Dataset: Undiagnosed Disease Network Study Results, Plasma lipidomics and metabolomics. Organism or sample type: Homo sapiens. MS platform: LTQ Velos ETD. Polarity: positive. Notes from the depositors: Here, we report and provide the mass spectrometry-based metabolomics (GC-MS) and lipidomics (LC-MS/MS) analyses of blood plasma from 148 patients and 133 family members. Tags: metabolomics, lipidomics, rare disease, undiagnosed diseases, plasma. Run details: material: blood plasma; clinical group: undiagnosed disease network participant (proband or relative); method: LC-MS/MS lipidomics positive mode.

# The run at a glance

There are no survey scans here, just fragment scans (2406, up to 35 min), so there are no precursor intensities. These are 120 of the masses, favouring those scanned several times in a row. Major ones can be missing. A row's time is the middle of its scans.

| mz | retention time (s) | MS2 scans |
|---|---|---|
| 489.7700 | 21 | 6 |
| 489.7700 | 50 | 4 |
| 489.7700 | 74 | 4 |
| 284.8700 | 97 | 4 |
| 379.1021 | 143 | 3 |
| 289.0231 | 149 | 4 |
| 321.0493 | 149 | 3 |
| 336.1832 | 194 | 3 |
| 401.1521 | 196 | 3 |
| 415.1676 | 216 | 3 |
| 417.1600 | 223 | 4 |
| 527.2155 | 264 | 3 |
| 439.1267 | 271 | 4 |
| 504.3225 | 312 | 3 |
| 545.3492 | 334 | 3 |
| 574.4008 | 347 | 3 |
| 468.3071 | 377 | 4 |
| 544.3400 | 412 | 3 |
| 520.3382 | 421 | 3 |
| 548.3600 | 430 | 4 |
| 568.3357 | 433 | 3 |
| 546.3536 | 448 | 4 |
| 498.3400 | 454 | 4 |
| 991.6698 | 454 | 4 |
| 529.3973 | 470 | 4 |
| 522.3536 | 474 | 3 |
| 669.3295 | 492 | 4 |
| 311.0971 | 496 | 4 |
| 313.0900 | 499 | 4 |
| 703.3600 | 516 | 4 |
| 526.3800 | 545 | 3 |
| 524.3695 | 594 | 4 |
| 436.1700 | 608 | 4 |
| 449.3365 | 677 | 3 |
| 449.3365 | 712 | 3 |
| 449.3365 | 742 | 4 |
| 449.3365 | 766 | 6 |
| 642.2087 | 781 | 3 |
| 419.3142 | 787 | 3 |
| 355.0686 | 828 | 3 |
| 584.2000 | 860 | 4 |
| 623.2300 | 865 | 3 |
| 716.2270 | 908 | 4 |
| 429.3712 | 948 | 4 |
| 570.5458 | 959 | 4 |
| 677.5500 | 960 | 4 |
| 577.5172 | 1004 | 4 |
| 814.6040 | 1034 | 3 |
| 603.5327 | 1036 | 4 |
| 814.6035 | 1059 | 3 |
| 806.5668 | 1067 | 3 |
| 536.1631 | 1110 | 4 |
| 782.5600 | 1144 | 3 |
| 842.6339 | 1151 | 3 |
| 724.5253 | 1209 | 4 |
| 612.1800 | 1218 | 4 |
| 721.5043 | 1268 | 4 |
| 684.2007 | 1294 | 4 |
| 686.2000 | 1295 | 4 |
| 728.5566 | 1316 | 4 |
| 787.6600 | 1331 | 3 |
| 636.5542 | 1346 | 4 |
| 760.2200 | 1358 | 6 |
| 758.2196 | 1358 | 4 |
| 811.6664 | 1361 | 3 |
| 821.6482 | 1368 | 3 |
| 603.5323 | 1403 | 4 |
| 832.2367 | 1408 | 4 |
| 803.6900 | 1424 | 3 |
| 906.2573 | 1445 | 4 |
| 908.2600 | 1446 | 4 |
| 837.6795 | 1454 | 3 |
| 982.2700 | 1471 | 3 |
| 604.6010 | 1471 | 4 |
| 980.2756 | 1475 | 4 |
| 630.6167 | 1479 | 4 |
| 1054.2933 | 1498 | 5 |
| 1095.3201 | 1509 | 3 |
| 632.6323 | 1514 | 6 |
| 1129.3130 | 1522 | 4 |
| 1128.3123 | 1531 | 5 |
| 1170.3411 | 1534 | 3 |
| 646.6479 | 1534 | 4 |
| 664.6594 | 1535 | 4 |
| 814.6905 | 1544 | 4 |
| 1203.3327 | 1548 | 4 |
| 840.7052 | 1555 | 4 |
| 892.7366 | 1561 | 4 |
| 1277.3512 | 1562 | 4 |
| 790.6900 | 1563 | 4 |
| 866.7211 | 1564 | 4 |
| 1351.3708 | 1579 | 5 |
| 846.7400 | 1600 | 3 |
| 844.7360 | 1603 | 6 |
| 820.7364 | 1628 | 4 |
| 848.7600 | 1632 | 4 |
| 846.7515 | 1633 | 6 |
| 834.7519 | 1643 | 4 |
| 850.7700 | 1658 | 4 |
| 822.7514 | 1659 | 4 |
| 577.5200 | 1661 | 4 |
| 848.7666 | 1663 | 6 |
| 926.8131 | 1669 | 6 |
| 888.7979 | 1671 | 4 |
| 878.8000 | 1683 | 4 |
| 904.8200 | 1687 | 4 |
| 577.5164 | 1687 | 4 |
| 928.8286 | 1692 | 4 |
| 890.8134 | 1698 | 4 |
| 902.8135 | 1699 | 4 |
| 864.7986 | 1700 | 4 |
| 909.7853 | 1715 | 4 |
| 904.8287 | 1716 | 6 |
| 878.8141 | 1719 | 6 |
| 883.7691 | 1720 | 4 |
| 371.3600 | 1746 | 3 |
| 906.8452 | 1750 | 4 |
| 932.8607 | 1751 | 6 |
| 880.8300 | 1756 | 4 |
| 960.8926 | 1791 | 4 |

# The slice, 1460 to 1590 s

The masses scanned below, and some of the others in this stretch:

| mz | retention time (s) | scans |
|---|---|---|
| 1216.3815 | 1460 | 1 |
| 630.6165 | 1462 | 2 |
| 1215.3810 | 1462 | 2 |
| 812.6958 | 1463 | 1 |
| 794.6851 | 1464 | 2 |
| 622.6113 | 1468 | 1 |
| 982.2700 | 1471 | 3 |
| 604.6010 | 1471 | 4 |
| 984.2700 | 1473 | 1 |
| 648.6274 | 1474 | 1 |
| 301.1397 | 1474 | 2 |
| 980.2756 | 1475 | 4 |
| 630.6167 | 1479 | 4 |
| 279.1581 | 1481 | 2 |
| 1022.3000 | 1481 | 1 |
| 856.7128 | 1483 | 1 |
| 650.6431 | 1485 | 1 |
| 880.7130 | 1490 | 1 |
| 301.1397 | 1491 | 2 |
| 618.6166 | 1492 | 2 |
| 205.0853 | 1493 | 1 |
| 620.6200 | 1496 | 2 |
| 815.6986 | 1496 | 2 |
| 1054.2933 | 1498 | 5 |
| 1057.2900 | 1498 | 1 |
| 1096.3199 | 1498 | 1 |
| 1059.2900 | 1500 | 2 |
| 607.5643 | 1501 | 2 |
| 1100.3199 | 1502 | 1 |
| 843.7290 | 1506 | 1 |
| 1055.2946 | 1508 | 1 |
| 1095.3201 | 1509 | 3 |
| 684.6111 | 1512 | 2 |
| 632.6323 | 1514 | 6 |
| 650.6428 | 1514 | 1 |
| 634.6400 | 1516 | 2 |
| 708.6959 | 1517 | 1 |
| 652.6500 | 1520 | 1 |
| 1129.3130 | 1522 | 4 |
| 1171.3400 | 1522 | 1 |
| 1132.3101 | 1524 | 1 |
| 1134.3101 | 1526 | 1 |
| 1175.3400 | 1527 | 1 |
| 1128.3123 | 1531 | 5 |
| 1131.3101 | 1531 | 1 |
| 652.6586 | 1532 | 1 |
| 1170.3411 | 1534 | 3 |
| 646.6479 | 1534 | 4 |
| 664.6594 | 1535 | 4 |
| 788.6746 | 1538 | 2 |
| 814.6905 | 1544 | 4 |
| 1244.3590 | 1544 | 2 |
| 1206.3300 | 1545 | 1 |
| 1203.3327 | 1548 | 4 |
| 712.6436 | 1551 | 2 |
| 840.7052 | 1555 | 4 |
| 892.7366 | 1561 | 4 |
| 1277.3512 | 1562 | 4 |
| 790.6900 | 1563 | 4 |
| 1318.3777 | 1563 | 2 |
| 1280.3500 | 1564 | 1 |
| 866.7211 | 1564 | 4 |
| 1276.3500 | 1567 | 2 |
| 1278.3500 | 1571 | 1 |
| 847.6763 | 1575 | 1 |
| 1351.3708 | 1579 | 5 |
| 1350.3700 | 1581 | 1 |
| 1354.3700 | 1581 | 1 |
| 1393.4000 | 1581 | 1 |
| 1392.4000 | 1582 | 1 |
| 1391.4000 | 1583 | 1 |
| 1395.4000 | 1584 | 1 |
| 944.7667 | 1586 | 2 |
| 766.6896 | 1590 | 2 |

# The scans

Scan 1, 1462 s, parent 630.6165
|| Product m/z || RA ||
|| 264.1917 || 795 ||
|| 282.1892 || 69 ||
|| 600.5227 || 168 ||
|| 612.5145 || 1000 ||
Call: Composition C42H80NO2+; not identified further. This scan alone may not settle the call. Much of the strong signal is not assigned to this ion.

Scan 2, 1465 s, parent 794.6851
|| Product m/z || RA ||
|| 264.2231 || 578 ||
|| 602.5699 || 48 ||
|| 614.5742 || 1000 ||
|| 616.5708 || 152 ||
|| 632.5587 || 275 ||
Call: Composition C48H92NO7+; not identified further. This scan alone may not settle the call.

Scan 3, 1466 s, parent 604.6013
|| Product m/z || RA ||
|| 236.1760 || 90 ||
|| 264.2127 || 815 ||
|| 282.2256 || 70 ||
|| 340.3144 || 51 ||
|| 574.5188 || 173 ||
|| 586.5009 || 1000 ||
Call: Tentative composition C40H78NO2+. This scan alone may not settle the call. Much of the strong signal is not assigned to this ion.

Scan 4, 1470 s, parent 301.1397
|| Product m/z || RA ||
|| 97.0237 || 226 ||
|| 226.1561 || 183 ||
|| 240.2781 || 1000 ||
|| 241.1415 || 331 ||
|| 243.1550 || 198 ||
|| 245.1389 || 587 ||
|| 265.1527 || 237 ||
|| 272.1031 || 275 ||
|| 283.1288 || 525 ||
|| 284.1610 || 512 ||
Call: Composition C16H22NaO4+; not identified further. This ion alone may not settle the call.

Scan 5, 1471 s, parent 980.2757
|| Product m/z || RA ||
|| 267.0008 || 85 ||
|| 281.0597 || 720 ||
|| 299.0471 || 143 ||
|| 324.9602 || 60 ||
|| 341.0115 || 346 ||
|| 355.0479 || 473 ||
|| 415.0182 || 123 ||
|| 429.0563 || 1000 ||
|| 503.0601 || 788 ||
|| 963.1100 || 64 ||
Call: C45H51NNaO22+; most likely C45H51NO22 as [M+Na]+. No structure assigned. This scan alone may not settle the call. Confidence 0.82.
Annotated peaks:
341.0115 C11H10NaO11+
355.0479 C9H16NaO13+
429.0563 C22H14NaO8+
503.0601 C26H15O11+

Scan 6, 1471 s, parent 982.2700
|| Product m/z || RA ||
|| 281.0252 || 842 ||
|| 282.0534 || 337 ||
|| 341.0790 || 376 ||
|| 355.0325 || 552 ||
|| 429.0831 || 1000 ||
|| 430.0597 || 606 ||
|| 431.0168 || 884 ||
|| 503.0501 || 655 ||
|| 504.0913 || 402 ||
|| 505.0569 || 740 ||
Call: Likely siloxane background ion. This scan alone may not settle the call. Confidence 0.93.

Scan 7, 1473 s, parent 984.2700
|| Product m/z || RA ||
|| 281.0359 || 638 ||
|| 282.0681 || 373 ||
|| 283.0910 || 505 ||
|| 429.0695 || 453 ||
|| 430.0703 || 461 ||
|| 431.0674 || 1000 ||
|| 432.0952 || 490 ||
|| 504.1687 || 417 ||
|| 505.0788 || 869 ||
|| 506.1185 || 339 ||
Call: Likely siloxane background ion. This scan alone may not settle the call. Confidence 0.91.

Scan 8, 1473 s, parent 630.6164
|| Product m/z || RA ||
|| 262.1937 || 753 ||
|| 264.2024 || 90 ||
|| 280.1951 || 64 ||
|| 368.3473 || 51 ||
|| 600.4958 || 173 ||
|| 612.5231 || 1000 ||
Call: Tentative composition C42H80NO2+. This scan alone may not settle the call. Much of the strong signal is not assigned to this ion.

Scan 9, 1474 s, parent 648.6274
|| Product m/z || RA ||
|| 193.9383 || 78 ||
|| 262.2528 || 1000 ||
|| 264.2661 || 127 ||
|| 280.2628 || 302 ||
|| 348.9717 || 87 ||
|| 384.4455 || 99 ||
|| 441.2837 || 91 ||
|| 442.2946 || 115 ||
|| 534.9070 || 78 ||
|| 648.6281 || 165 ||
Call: Likely the lipid Cer 42:2;O2 (C42H81NO3, [M+H]+). Confidence 0.75.
Annotated peaks:
262.2528 C18H32N+
280.2628 C18H34NO+
648.6281 precursor

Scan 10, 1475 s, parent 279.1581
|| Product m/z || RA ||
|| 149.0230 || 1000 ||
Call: C16H23O4+; most likely C16H22O4 as [M+H]+. No structure assigned. Confidence 0.77.
Annotated peaks:
149.0230 C8H5O3+

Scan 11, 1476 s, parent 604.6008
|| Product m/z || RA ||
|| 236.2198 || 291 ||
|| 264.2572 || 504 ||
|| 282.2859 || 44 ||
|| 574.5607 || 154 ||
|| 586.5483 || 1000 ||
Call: Composition C40H78NO2+; not identified further. This scan alone may not settle the call. Much of the strong signal is not assigned to this ion.

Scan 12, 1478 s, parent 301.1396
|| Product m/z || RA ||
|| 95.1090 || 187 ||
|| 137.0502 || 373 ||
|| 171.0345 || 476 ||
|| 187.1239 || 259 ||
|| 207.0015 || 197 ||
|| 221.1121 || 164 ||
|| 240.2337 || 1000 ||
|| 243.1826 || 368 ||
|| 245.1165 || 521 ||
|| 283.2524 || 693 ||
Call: Tentative composition C16H22NaO4+. This scan alone may not settle the call.

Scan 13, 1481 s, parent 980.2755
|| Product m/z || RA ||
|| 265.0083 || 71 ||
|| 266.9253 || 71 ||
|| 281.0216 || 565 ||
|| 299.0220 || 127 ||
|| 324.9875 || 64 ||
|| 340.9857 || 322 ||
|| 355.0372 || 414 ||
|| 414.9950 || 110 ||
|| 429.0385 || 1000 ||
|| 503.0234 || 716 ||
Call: C45H51NNaO22+; most likely C45H51NO22 as [M+Na]+. No structure assigned. This scan alone may not settle the call. Confidence 0.90.
Annotated peaks:
340.9857 C8H7NO14+•

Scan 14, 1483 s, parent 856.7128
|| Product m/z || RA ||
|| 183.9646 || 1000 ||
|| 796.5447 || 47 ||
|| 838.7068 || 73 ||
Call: Likely the lipid PC O-42:2 (C50H98NO7P, [M+H]+). This scan alone may not settle the call. Confidence 0.75.
Annotated peaks:
183.9646 C2H3NO7P+
838.7068 C50H97NO6P+ (loss of H2O)

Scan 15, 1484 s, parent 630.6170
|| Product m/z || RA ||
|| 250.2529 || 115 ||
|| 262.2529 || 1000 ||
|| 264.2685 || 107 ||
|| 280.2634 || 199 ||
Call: A weak lead: Cer 42:2;O2, C42H81NO3, [M+H-H2O]+. Confidence 0.65.
Annotated peaks:
250.2529 C17H32N+
262.2529 C18H32N+
264.2685 C18H34N+
280.2634 C18H34NO+

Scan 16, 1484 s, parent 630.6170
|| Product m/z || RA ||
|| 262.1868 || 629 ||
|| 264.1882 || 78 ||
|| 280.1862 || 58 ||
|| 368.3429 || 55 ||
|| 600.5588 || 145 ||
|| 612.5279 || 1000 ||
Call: Composition C42H80NO2+; not identified further. This scan alone may not settle the call. Much of the strong signal is not assigned to this ion.

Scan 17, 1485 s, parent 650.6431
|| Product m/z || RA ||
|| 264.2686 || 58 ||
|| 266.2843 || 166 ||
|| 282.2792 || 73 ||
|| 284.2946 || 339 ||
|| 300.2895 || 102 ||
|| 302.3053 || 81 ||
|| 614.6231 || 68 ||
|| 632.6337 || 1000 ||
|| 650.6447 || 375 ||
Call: A weak lead: Cer 42:1;O2, C42H83NO3, [M+H]+. Confidence 0.67.
Annotated peaks:
264.2686 C18H34N+
266.2843 C18H36N+
282.2792 C18H36NO+
284.2946 C18H38NO+
300.2895 C18H38NO2+
302.3053 C18H40NO2+
614.6231 C42H80NO+ (loss of 2 H2O)
632.6337 C42H82NO2+ (loss of H2O)
650.6447 precursor

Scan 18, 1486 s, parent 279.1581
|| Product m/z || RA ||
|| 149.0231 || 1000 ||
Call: C16H23O4+; most likely C16H22O4 as [M+H]+. No structure assigned. Confidence 0.89. Likely class: Benzene and substituted derivatives.
Possible structures for C16H22O4 [M+H]+ (probability):
Dibutyl phthalate, CCCCOC(=O)c1ccccc1C(=O)OCCCC: 0.29
Octyl hydrogen phthalate, CCCCCCCCOC(=O)c1ccccc1C(=O)O: 0.07
Diisobutyl phthalate, CC(C)COC(=O)c1ccccc1C(=O)OCC(C)C: 0.07
none of these: 0.57
Annotated peaks:
149.0231 C8H5O3+

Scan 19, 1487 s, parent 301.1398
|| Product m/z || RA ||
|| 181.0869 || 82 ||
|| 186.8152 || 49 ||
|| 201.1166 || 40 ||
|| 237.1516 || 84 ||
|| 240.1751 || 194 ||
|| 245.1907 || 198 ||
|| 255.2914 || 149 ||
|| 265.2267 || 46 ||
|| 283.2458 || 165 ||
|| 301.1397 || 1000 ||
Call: Tentative composition C16H22NaO4+. This scan alone may not settle the call.

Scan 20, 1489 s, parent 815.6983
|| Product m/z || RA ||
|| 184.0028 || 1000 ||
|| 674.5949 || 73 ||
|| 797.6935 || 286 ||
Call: Tentative composition C47H96N2O6P+. This scan alone may not settle the call.

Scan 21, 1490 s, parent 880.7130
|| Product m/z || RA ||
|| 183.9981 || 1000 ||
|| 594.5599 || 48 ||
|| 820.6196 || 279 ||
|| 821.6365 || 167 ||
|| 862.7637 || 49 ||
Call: Tentative composition C52H99NO7P+. This scan alone may not settle the call.

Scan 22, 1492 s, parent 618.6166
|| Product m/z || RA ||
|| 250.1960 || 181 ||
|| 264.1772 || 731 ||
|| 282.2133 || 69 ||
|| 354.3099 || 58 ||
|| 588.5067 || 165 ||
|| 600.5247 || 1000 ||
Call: Composition C41H80NO2+; not identified further. This scan alone may not settle the call. Much of the strong signal is not assigned to this ion.

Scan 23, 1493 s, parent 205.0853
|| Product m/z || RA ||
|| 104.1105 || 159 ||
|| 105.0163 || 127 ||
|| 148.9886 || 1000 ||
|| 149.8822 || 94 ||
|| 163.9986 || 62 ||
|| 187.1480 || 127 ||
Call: Tentative composition C12H13O3+. This scan alone may not settle the call. Much of the strong signal is not assigned to this ion.

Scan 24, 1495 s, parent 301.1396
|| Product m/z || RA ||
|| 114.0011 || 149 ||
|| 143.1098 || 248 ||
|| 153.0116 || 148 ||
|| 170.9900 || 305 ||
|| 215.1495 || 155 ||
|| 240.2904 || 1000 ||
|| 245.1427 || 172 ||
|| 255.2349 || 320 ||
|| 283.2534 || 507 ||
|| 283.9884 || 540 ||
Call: Tentative composition C16H22NaO4+. This scan alone may not settle the call.

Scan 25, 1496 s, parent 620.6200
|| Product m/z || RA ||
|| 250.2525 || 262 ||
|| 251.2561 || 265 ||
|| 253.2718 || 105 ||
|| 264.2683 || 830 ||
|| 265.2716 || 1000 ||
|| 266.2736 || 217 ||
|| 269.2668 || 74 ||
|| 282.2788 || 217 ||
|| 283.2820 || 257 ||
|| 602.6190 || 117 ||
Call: Tentative composition C41H80NO2+. The selected precursor is its M+2 isotope peak.

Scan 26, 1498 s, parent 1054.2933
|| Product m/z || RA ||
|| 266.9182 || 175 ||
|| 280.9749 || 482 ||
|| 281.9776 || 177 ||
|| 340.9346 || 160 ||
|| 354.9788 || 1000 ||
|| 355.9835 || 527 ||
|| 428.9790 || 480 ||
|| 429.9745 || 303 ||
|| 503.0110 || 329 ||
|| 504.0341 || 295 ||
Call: Likely siloxane background ion. This scan alone may not settle the call. Confidence 0.93.

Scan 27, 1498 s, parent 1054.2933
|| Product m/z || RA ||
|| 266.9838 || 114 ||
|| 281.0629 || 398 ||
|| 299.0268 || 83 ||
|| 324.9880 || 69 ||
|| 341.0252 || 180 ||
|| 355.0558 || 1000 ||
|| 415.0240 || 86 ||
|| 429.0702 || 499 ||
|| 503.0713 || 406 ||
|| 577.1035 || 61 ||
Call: Likely siloxane background ion. This scan alone may not settle the call. Confidence 0.93.

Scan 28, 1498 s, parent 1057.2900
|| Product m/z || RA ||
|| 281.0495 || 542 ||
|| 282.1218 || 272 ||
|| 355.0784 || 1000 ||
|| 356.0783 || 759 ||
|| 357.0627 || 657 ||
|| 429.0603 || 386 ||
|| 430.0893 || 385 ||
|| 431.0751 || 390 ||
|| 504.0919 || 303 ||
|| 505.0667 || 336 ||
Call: Likely siloxane background ion. This scan alone may not settle the call. Confidence 0.93.

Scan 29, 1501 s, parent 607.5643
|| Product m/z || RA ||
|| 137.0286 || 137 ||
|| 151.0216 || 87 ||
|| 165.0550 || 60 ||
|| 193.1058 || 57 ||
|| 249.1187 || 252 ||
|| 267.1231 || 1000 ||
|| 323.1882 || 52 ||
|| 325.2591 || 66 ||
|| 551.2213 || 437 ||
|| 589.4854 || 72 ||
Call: Composition C39H75O4+; not identified further. This scan alone may not settle the call.

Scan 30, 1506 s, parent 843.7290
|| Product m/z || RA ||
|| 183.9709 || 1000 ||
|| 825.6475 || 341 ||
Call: Tentative composition C49H100N2O6P+. This scan alone may not settle the call. Much of the strong signal is not assigned to this ion.

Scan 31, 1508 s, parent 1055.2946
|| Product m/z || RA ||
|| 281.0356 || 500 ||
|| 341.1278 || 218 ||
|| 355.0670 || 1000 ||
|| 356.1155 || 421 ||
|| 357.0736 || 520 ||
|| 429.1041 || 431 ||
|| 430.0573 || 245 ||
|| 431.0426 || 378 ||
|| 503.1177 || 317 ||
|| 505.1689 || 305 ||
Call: Likely siloxane background ion. This scan alone may not settle the call. Confidence 0.93.

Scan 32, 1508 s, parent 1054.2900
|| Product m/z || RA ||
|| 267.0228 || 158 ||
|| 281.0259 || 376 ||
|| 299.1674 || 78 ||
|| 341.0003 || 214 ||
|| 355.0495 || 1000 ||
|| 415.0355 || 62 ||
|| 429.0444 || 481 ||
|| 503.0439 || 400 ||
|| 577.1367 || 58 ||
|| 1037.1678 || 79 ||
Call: Likely siloxane background ion. This scan alone may not settle the call. Confidence 0.93.

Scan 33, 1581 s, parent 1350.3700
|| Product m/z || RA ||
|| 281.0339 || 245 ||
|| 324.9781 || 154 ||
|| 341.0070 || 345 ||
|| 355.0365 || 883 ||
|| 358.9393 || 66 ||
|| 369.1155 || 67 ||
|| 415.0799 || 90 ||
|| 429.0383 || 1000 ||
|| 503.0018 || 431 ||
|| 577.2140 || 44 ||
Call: Likely siloxane background ion. This scan alone may not settle the call. Confidence 0.93.

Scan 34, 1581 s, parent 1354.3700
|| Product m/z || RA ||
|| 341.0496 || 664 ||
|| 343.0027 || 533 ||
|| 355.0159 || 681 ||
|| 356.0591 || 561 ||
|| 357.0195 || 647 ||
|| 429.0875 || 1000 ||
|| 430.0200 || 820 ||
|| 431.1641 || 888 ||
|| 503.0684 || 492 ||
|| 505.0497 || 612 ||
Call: Likely siloxane background ion. This scan alone may not settle the call. Confidence 0.93.

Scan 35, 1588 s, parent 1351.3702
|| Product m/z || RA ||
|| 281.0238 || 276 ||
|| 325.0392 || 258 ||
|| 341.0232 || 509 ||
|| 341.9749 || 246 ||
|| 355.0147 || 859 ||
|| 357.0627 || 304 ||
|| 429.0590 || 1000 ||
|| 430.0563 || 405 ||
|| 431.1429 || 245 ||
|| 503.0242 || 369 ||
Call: Likely siloxane background ion. This scan alone may not settle the call. Confidence 0.93.

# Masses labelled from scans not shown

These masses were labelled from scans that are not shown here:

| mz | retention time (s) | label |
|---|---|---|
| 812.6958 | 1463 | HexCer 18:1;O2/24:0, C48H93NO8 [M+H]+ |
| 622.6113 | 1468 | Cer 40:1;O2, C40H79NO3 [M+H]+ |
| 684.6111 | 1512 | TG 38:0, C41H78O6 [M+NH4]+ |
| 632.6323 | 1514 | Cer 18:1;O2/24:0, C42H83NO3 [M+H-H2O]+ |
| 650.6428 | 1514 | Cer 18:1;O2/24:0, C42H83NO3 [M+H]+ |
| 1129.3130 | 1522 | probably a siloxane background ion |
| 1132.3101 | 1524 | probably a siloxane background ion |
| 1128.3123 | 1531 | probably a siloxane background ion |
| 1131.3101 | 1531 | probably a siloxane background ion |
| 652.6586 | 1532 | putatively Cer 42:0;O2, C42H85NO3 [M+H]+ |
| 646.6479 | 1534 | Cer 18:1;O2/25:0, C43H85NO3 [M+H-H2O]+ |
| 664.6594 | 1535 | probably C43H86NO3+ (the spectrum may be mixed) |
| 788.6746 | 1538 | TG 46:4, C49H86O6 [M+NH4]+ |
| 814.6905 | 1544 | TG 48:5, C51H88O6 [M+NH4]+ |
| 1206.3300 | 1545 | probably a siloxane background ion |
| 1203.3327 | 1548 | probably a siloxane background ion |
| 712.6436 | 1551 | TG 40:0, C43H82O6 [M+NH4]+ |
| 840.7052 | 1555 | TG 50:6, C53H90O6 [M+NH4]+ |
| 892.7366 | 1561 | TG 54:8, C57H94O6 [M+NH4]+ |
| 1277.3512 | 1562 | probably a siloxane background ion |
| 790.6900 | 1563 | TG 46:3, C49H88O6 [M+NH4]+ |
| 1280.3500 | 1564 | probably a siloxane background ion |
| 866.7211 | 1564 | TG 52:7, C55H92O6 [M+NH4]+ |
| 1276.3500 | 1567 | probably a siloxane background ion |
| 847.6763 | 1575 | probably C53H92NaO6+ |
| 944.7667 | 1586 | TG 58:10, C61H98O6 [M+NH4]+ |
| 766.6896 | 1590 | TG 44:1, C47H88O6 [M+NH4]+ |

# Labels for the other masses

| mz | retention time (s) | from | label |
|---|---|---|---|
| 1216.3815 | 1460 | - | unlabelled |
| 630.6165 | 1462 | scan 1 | probably C42H80NO2+ (the spectrum may be mixed) |
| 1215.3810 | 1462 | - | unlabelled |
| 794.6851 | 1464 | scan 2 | probably C48H92NO7+ |
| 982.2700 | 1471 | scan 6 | probably a siloxane background ion |
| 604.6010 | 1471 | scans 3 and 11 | tentatively C40H78NO2+ (the spectrum may be mixed) |
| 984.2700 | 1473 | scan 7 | probably a siloxane background ion |
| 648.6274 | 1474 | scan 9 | likely Cer 42:2;O2, C42H81NO3 [M+H]+ |
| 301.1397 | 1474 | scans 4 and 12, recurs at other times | probably C16H22NaO4+ (perhaps background, or a peak's tail) |
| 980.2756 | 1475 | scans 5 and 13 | probably C45H51NO22 [M+Na]+ |
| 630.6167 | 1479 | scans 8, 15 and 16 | tentatively Cer 42:2;O2, C42H81NO3 [M+H-H2O]+ |
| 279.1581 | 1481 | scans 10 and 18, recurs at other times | probably C16H22O4 [M+H]+ (perhaps background, or a peak's tail) |
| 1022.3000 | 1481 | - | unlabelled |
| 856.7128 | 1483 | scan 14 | likely PC O-42:2, C50H98NO7P [M+H]+ |
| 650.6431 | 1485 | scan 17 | tentatively Cer 42:1;O2, C42H83NO3 [M+H]+ |
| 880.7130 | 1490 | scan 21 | tentatively C52H99NO7P+ |
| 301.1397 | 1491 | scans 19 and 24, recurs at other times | tentatively C16H22NaO4+ (perhaps background, or a peak's tail) |
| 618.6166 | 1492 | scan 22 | probably C41H80NO2+ (the spectrum may be mixed) |
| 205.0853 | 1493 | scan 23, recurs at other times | tentatively C12H13O3+ (the spectrum may be mixed) (perhaps background, or a peak's tail) |
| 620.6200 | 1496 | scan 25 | perhaps an isotope peak of C41H80NO2+ |
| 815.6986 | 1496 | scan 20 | tentatively C47H96N2O6P+ |
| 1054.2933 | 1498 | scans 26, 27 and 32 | probably a siloxane background ion |
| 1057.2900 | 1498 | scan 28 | probably a siloxane background ion |
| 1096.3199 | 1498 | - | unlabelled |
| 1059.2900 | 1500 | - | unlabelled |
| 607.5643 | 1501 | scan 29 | probably C39H75O4+ |
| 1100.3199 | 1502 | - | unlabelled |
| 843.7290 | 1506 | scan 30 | tentatively C49H100N2O6P+ (the spectrum may be mixed) |
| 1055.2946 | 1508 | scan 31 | probably a siloxane background ion |
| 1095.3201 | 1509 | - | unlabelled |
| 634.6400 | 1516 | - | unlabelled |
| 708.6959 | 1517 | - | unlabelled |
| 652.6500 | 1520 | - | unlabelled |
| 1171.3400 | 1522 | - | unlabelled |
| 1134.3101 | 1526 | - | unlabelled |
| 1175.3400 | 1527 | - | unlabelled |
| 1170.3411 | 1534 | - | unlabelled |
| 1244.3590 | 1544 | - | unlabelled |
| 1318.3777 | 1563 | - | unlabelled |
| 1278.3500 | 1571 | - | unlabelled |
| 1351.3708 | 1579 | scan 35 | probably a siloxane background ion |
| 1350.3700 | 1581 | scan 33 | probably a siloxane background ion |
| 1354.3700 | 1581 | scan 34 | probably a siloxane background ion |
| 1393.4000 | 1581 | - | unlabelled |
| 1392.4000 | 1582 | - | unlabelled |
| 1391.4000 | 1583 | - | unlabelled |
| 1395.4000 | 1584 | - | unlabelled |